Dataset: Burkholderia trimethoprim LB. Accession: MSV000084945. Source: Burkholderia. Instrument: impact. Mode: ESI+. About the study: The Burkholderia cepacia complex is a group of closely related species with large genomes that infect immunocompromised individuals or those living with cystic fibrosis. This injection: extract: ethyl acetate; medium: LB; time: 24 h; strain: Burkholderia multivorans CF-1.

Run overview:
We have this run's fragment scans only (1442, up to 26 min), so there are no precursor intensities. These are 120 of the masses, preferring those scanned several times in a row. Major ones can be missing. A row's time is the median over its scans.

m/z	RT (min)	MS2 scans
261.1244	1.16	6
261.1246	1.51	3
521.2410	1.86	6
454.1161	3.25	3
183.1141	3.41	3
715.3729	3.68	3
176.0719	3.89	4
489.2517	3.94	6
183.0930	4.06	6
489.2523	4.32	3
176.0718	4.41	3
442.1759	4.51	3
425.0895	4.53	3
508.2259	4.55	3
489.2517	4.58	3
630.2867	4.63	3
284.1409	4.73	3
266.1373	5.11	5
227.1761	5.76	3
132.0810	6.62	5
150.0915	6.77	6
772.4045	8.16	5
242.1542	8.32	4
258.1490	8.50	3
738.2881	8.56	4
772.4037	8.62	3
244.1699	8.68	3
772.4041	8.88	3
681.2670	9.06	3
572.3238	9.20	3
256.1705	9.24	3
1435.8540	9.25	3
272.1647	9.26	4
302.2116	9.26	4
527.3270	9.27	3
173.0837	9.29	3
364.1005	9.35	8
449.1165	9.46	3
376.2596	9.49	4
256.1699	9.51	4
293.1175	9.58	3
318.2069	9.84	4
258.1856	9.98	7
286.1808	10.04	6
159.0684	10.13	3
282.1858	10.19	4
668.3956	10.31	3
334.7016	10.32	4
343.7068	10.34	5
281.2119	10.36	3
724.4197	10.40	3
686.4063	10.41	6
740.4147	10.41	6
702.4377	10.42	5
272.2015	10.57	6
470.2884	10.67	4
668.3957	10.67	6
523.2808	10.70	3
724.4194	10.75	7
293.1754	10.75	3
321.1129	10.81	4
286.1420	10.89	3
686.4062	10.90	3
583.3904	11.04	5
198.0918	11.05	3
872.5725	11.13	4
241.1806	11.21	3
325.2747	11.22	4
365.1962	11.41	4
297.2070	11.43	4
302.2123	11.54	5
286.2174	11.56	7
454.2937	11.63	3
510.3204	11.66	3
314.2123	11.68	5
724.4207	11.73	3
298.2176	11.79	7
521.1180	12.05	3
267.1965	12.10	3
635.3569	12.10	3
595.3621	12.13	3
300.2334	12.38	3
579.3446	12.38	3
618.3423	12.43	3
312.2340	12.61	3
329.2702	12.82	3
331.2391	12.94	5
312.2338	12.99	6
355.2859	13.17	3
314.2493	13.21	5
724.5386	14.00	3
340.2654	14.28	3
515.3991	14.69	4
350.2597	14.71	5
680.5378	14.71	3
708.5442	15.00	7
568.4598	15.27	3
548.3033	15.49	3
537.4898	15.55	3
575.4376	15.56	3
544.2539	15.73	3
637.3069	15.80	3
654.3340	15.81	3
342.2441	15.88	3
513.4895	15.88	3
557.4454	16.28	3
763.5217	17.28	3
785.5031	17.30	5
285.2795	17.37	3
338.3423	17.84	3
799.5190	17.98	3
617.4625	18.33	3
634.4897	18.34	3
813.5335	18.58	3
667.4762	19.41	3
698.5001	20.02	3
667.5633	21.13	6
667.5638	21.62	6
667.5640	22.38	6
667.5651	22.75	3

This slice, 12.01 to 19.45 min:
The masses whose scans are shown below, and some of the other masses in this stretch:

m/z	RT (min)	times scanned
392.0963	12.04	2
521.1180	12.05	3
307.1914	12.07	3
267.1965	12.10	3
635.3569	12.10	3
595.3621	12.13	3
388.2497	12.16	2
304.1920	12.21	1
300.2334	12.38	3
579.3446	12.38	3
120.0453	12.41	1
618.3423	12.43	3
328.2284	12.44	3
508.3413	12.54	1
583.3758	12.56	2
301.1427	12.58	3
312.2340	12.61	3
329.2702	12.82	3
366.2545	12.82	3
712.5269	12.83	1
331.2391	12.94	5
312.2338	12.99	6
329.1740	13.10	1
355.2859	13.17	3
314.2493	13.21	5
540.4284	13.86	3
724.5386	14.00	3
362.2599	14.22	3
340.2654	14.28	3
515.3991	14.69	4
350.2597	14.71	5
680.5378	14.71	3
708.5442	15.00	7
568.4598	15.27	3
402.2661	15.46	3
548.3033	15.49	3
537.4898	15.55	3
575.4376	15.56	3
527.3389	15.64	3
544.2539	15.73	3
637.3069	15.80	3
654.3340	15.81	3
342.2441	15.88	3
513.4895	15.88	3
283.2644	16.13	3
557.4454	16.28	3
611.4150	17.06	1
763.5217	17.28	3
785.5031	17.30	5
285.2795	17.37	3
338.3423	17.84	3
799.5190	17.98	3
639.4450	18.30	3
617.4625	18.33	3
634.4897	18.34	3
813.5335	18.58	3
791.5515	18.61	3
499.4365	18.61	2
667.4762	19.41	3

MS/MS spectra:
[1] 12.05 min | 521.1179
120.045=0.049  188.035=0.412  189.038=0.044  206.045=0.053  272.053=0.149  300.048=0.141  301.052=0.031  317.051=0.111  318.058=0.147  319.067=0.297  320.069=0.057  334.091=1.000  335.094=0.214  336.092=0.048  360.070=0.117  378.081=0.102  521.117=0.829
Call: Tentative composition C30H21N2O5S+. Estimated probability 0.66.
Peak assignments: m/z 521.117 precursor; m/z 206.045 C10H8NO4+; m/z 188.035 C10H6NO3+; m/z 120.045 C7H6NO+

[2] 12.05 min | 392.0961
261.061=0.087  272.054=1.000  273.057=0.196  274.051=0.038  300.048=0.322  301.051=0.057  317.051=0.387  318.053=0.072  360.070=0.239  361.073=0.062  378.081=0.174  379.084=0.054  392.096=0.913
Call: Tentative composition C22H18NO4S+. Estimated probability 0.50.
Candidates for C22H17NO4S [M+H]+, with the chance of each: COC(=O)C(C(=O)OC)c1cc2ccccc2cc1-c1nc2ccccc2s1: 0.09; dimethyl 1-dibenzothiophen-3-ylazepine-2,3-dicarboxylate, COC(=O)C1=C(C(=O)OC)N(c2ccc3c(c2)sc2ccccc23)C=CC=C1: 0.08; none of these: 0.83
Peak assignments: m/z 392.096 precursor; m/z 378.081 C21H16NO4S+ (CH2 lost); m/z 360.070 C21H14NO3S+ (CH4O lost); m/z 300.048 C19H10NOS+ (C3H8O3 lost); m/z 272.054 C18H10NS+

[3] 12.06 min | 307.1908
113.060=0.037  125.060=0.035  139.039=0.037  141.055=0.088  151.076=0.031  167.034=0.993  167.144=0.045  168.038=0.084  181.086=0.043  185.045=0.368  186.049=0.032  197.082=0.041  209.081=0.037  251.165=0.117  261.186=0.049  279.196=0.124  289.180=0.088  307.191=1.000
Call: Ion C18H27O4+, likely [M+H]+ of C18H26O4; structure open. Estimated probability 0.81.
Candidates for C18H26O4 [M+H]+, with the chance of each: 1-(2-hydroxy-5-propanoylfuran-3-yl)-2-methyldec-2-en-1-one, CCCCCCCC=C(C)C(=O)c1cc(C(=O)CC)oc1O: 0.20; Iso-malleicyprol, CCCCCCCC=C(C)C(=O)c1cc(C2(O)CC2)oc1O: 0.17; none of these: 0.63
Peak assignments: m/z 307.191 precursor; m/z 289.180 C18H25O3+ (H2O lost); m/z 279.196 C17H27O3+ (CO lost); m/z 261.186 C17H25O2+ (CH2O2 lost); m/z 251.165 C15H23O3+ (C3H4O lost); m/z 197.082 C10H13O4+; m/z 181.086 C10H13O3+; m/z 167.144 C11H19O+; m/z 167.034 C8H7O4+; m/z 141.055 C7H9O3+

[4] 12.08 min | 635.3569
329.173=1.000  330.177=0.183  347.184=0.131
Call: Tentative composition C36H52NaO8+. Estimated probability 0.64.

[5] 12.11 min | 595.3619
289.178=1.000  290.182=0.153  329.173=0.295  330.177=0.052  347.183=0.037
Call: Ion C34H52NaO7+, likely [M+Na]+ of C34H52O7; structure open. Estimated probability 0.83.
Candidates for C34H52O7 [M+Na]+, with the chance of each: CCCC(O)CCCCCCCc1cc(O)cc(O)c1C(=O)OC(CCC)CCCCCCc1cc(O)cc(O)c1 (in silico): 0.12; none of these: 0.88

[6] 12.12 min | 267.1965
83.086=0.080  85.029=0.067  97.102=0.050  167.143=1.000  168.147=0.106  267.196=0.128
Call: Ion C16H27O3+, likely [M+H]+ of C16H26O3; structure open. Estimated probability 0.72.
Peak assignments: m/z 267.196 precursor; m/z 167.143 C11H19O+; m/z 97.102 C7H13+; m/z 85.029 C4H5O2+; m/z 83.086 C6H11+

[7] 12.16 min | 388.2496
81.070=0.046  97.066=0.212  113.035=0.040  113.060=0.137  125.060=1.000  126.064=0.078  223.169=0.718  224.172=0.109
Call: Tentative composition C23H34NO4+. Estimated probability 0.79.
Peak assignments: m/z 223.169 C14H23O2+; m/z 125.060 C7H9O2+; m/z 113.060 C6H9O2+; m/z 97.066 C6H9O+; m/z 81.070 C6H9+

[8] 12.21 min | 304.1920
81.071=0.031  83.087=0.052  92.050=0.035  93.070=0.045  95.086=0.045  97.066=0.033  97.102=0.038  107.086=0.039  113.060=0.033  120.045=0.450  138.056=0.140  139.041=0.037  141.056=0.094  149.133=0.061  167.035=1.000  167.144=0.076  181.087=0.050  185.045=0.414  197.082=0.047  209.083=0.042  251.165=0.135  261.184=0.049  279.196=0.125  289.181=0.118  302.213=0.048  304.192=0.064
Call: Fragments with one fitting formula: 149.133 C11H17+, 83.087 C6H11+.

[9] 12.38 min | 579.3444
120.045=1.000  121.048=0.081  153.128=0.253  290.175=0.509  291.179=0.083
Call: Tentative composition C34H47N2O6+. Estimated probability 0.65.
Peak assignments: m/z 290.175 C17H24NO3+; m/z 153.128 C10H17O+; m/z 120.045 C7H6NO+

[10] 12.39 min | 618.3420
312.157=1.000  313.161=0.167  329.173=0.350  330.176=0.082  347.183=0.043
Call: Ranked ion formulas (unconfirmed): C30H53NO10P+ 0.14.

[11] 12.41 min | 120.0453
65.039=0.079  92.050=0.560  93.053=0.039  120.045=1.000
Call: [M+H-H2O]+ of C7H7NO2; probably 2-Aminobenzoic acid, Nc1ccccc1C(=O)O or a near isomer. Estimated probability 0.74.
Candidates for C7H7NO2 [M+H-H2O]+, with the chance of each: 2-Aminobenzoic acid, Nc1ccccc1C(=O)O: 0.47; none of these: 0.53
Peak assignments: m/z 120.045 precursor; m/z 92.050 C6H6N+ (CO lost); m/z 65.039 C5H5+ (C2HNO lost)

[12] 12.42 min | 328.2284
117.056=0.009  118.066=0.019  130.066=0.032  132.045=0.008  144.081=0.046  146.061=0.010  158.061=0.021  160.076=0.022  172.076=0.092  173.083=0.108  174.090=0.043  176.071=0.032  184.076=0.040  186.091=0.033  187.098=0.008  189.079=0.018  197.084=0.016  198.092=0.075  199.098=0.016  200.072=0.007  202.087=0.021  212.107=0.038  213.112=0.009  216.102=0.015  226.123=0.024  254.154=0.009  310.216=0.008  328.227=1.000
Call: Ranked ion formulas (unconfirmed): C21H30NO2+ 0.89. The first would be C21H29NO2 as [M+H]+. Under C21H30NO2+: assigned product ions: 310.216 C21H28NO+, 254.154 C17H20NO+, 226.123 C15H16NO+, 216.102 C13H14NO2+, 212.107 C14H14NO+, 202.087 C12H12NO2+, 200.072 C12H10NO2+, 198.092 C13H12NO+, 186.091 C12H12NO+, 184.076 C12H10NO+, 176.071 C10H10NO2+, 174.090 C11H12NO+, 172.076 C11H10NO+, 160.076 C10H10NO+, 158.061 C10H8NO+, 146.061 C9H8NO+, 144.081 C10H10N+, 132.045 C8H6NO+, 130.066 C9H8N+, 118.066 C8H8N+.

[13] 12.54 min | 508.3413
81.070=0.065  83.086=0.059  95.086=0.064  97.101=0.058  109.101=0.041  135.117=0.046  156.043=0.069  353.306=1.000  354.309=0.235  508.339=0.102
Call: Tentative composition C25H51NO7P+. Estimated probability 0.80. Class: Glycerophospholipids.
Peak assignments: m/z 508.339 precursor; m/z 353.306 C22H41O3+; m/z 135.117 C10H15+; m/z 109.101 C8H13+; m/z 97.101 C7H13+; m/z 95.086 C7H11+; m/z 83.086 C6H11+; m/z 81.070 C6H9+

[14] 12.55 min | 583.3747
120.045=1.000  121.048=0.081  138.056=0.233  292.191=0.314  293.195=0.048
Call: Tentative composition C34H51N2O6+. Estimated probability 0.83.
Peak assignments: m/z 292.191 C17H26NO3+; m/z 138.056 C7H8NO2+; m/z 120.045 C7H6NO+

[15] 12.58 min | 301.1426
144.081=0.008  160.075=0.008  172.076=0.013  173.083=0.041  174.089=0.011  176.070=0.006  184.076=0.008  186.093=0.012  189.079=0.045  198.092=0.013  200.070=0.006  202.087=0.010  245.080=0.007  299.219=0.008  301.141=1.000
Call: Neutral losses: C4H8 to 245.080.

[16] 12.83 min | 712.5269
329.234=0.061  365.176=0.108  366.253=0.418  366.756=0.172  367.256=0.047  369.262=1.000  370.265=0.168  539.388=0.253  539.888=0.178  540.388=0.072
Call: Tentative composition C42H70N3O6+. This ion alone may not settle the call. Estimated probability 0.64.
Peak assignments: m/z 539.388 C33H51N2O4+; m/z 366.253 C23H32N3O+; m/z 365.176 C23H25O4+; m/z 329.234 C18H33O5+

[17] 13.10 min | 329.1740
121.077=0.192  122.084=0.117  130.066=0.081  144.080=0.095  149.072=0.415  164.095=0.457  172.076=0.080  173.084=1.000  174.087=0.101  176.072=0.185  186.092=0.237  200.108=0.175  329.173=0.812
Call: Composition C18H26NaO4+; not identified further. This ion alone may not settle the call. Much of the strong signal is not assigned to this ion.

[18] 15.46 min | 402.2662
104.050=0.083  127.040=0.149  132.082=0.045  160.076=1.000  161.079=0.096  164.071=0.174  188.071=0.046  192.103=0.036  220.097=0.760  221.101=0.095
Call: Tentative composition C24H36NO4+. Estimated probability 0.73.
Peak assignments: m/z 220.097 C12H14NO3+; m/z 188.071 C11H10NO2+; m/z 164.071 C9H10NO2+; m/z 160.076 C10H10NO+; m/z 132.082 C9H10N+; m/z 127.040 C6H7O3+; m/z 104.050 C7H6N+

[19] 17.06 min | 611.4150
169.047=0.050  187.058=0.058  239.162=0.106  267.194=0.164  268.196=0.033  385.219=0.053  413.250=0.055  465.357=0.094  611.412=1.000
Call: Ion C32H60NaO9+, likely [M+Na]+ of C32H60O9; structure open. Estimated probability 0.97. Class: Fatty Acyls.
Candidates for C32H60O9 [M+Na]+, with the chance of each: CCCCCCCCCCCC(CC(=O)OC(CCCCCCCCC)CC(=O)O)OC1OC(C)C(O)C(O)C1O: 0.48; CCCCCCCCCCCC(CC(=O)O)OC(=O)CC(CCCCCCCCC)OC1OC(C)C(O)C(O)C1O (in silico): 0.09; none of these: 0.43
Peak assignments: m/z 611.412 precursor; m/z 465.357 C26H50NaO5+; m/z 239.162 C12H24NaO3+; m/z 187.058 C6H12NaO5+; m/z 169.047 C6H10NaO4+

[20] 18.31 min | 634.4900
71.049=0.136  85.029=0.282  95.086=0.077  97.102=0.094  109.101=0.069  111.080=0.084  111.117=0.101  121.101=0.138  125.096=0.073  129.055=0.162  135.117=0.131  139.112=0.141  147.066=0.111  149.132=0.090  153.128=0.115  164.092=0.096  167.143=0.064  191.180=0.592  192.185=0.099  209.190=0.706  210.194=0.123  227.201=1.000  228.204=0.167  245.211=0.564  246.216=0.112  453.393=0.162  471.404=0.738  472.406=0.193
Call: Ion C34H68NO9+, likely [M+NH4]+ of C34H64O9; structure open. Estimated probability 0.99. Class: Fatty Acyls.
Candidates for C34H64O9 [M+NH4]+, with the chance of each: CCCCCCCCCCCC(CC(=O)O)OC(=O)CC(CCCCCCCCCCC)OC1OC(C)C(O)C(O)C1O: 0.48; none of these: 0.52
Peak assignments: m/z 471.404 C28H55O5+; m/z 453.393 C28H53O4+; m/z 245.211 C14H29O3+; m/z 227.201 C14H27O2+; m/z 209.190 C14H25O+; m/z 191.180 C14H23+; m/z 167.143 C11H19O+; m/z 164.092 C6H14NO4+; m/z 153.128 C10H17O+; m/z 149.132 C11H17+; m/z 147.066 C6H11O4+; m/z 139.112 C9H15O+; m/z 135.117 C10H15+; m/z 129.055 C6H9O3+; m/z 125.096 C8H13O+; m/z 121.101 C9H13+; m/z 111.117 C8H15+; m/z 111.080 C7H11O+; m/z 109.101 C8H13+; m/z 97.102 C7H13+; m/z 95.086 C7H11+; m/z 85.029 C4H5O2+; m/z 71.049 C4H7O+

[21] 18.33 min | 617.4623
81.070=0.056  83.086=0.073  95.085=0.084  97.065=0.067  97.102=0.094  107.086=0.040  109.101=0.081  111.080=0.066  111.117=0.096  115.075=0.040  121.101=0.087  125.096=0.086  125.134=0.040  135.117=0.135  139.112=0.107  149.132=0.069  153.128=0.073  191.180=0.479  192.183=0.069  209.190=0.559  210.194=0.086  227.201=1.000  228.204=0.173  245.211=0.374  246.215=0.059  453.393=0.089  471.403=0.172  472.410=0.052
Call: Appears at about the same time as scan 20, and together they fit one molecule, C34H64O9, as [M+NH4]+ there and [M+H]+ here. [M+H]+ of C34H64O9; a weak lead is CCCCCCCCCCCC(CC(=O)O)OC(=O)CC(CCCCCCCCCCC)OC1OC(C)C(O)C(O)C1O or something close to it. Estimated probability 0.52. Class: Fatty Acyls.
Candidates for C34H64O9 [M+H]+, with the chance of each: CCCCCCCCCCCC(CC(=O)O)OC(=O)CC(CCCCCCCCCCC)OC1OC(C)C(O)C(O)C1O: 0.44; none of these: 0.56
Peak assignments: m/z 471.403 C28H55O5+; m/z 453.393 C28H53O4+; m/z 245.211 C14H29O3+; m/z 227.201 C14H27O2+; m/z 209.190 C14H25O+; m/z 191.180 C14H23+; m/z 153.128 C10H17O+; m/z 149.132 C11H17+; m/z 139.112 C9H15O+; m/z 135.117 C10H15+; m/z 125.134 C9H17+; m/z 125.096 C8H13O+; m/z 121.101 C9H13+; m/z 111.117 C8H15+; m/z 111.080 C7H11O+; m/z 109.101 C8H13+; m/z 107.086 C8H11+; m/z 97.102 C7H13+; m/z 97.065 C6H9O+; m/z 95.085 C7H11+; m/z 83.086 C6H11+; m/z 81.070 C6H9+

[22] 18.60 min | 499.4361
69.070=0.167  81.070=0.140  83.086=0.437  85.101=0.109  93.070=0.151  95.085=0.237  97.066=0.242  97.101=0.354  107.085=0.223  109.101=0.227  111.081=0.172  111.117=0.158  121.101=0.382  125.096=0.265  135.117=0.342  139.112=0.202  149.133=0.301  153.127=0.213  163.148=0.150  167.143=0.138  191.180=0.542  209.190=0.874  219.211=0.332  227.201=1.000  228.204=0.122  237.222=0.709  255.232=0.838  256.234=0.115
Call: Composition C30H59O5+; not identified further. Estimated probability 0.96. Class: Fatty Acyls.
Peak assignments: m/z 255.232 C16H31O2+; m/z 237.222 C16H29O+; m/z 227.201 C14H27O2+; m/z 219.211 C16H27+; m/z 209.190 C14H25O+; m/z 191.180 C14H23+; m/z 167.143 C11H19O+; m/z 163.148 C12H19+; m/z 153.127 C10H17O+; m/z 149.133 C11H17+; m/z 139.112 C9H15O+; m/z 135.117 C10H15+; m/z 125.096 C8H13O+; m/z 121.101 C9H13+; m/z 111.117 C8H15+; m/z 111.081 C7H11O+; m/z 109.101 C8H13+; m/z 107.085 C8H11+; m/z 97.101 C7H13+; m/z 97.066 C6H9O+; m/z 95.085 C7H11+; m/z 93.070 C7H9+; m/z 85.101 C6H13+; m/z 83.086 C6H11+; m/z 81.070 C6H9+; m/z 69.070 C5H9+

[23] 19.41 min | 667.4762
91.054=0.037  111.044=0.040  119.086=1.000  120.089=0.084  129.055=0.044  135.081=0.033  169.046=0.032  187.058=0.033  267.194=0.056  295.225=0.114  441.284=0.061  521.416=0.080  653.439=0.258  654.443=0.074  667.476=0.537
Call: Ion C36H68NaO9+, likely [M+Na]+ of C36H68O9; structure open. Estimated probability 0.98.
Candidates for C36H68O9 [M+Na]+, with the chance of each: CCCCCCCCCCCCCC(CC(=O)OC(CCCCCCCCCCC)CC(=O)O)OC1OC(C)C(O)C(O)C1O (in silico): 0.14; CCCCCCCCCCCCCCCC(=O)OCC(COC1OC(C)C(O)C(O)C1O)OC(=O)CCCCCCCCCC: 0.05; CCCCCCCCCCCCCC(CC(=O)O)OC(=O)CC(CCCCCCCCCCC)OC1OC(C)C(O)C(O)C1O (in silico): 0.04; none of these: 0.77
Peak assignments: m/z 667.476 precursor; m/z 521.416 C30H58NaO5+; m/z 129.055 C6H9O3+; m/z 119.086 C9H11+; m/z 111.044 C6H7O2+

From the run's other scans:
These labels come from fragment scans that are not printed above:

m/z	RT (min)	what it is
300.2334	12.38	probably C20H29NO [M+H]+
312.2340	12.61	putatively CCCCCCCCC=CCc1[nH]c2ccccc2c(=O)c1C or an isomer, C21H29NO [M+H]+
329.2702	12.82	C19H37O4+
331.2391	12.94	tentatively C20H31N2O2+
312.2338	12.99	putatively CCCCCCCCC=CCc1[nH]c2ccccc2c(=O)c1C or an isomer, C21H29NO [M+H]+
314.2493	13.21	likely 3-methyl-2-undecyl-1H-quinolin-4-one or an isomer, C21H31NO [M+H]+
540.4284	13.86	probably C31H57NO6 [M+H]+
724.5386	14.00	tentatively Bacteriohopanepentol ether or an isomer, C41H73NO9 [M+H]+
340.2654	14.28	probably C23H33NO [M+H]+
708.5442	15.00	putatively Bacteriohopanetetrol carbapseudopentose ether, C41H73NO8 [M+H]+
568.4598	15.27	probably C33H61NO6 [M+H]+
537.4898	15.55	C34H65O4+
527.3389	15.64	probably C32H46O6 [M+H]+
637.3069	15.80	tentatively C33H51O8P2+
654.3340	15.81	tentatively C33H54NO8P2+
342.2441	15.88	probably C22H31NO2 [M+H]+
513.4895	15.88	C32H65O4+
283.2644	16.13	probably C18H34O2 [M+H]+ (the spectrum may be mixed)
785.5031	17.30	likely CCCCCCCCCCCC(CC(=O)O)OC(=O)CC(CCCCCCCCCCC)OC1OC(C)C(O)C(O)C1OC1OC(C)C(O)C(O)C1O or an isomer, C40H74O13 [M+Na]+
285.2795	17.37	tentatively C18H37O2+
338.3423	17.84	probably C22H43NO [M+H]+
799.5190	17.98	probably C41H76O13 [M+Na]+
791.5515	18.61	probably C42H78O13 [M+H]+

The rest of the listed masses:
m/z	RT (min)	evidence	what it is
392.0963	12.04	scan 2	tentatively C22H18NO4S+
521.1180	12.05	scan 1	tentatively C30H21N2O5S+
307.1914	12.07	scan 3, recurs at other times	probably C18H26O4 [M+H]+ (perhaps background, or a peak's tail)
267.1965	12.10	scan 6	probably C16H26O3 [M+H]+
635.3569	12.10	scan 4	tentatively C36H52NaO8+
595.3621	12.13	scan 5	probably C34H52O7 [M+Na]+
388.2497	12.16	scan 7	tentatively C23H34NO4+
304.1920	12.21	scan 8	unknown
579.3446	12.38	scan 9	tentatively C34H47N2O6+
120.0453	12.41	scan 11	likely 2-Aminobenzoic acid or an isomer, C7H7NO2 [M+H-H2O]+
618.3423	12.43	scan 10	unknown
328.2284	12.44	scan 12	unknown
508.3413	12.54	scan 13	tentatively C25H51NO7P+
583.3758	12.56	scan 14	tentatively C34H51N2O6+
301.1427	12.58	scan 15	unknown
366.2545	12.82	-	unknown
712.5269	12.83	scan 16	tentatively C42H70N3O6+
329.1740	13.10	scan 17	probably C18H26NaO4+ (the spectrum may be mixed)
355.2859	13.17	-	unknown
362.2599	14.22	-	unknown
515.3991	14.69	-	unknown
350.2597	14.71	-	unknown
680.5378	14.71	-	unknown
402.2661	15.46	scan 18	tentatively C24H36NO4+
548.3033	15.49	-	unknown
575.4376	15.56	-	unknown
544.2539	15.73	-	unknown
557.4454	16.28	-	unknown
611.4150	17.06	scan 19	probably C32H60O9 [M+Na]+
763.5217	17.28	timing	probably [M+H]+ of the molecule that gives 785.5031 (C40H74O13)
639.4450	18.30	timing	probably [M+Na]+ of the molecule that gives 617.4625 (C34H64O9)
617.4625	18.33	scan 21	tentatively CCCCCCCCCCCC(CC(=O)O)OC(=O)CC(CCCCCCCCCCC)OC1OC(C)C(O)C(O)C1O or an isomer, C34H64O9 [M+H]+
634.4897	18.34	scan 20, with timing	probably [M+NH4]+ of the molecule that gives 617.4625 (C34H64O9)
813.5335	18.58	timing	probably [M+Na]+ of the molecule that gives 791.5515 (C42H78O13)
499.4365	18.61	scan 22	C30H59O5+
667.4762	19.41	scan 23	probably C36H68O9 [M+Na]+

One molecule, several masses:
- At 17.30 min, 2 masses probably come from one molecule, likely CCCCCCCCCCCC(CC(=O)O)OC(=O)CC(CCCCCCCCCCC)OC1OC(C)C(O)C(O)C1OC1OC(C)C(O)C(O)C1O or an isomer (C40H74O13): 785.5031 [M+Na]+ and 763.5217 [M+H]+.
- At 18.33 min, 3 masses probably come from one molecule, tentatively CCCCCCCCCCCC(CC(=O)O)OC(=O)CC(CCCCCCCCCCC)OC1OC(C)C(O)C(O)C1O or an isomer (C34H64O9): 617.4625 [M+H]+, 639.4450 [M+Na]+ and 634.4897 [M+NH4]+.
- At 18.61 min, 2 masses probably come from one molecule, C42H78O13: 791.5515 [M+H]+ and 813.5335 [M+Na]+.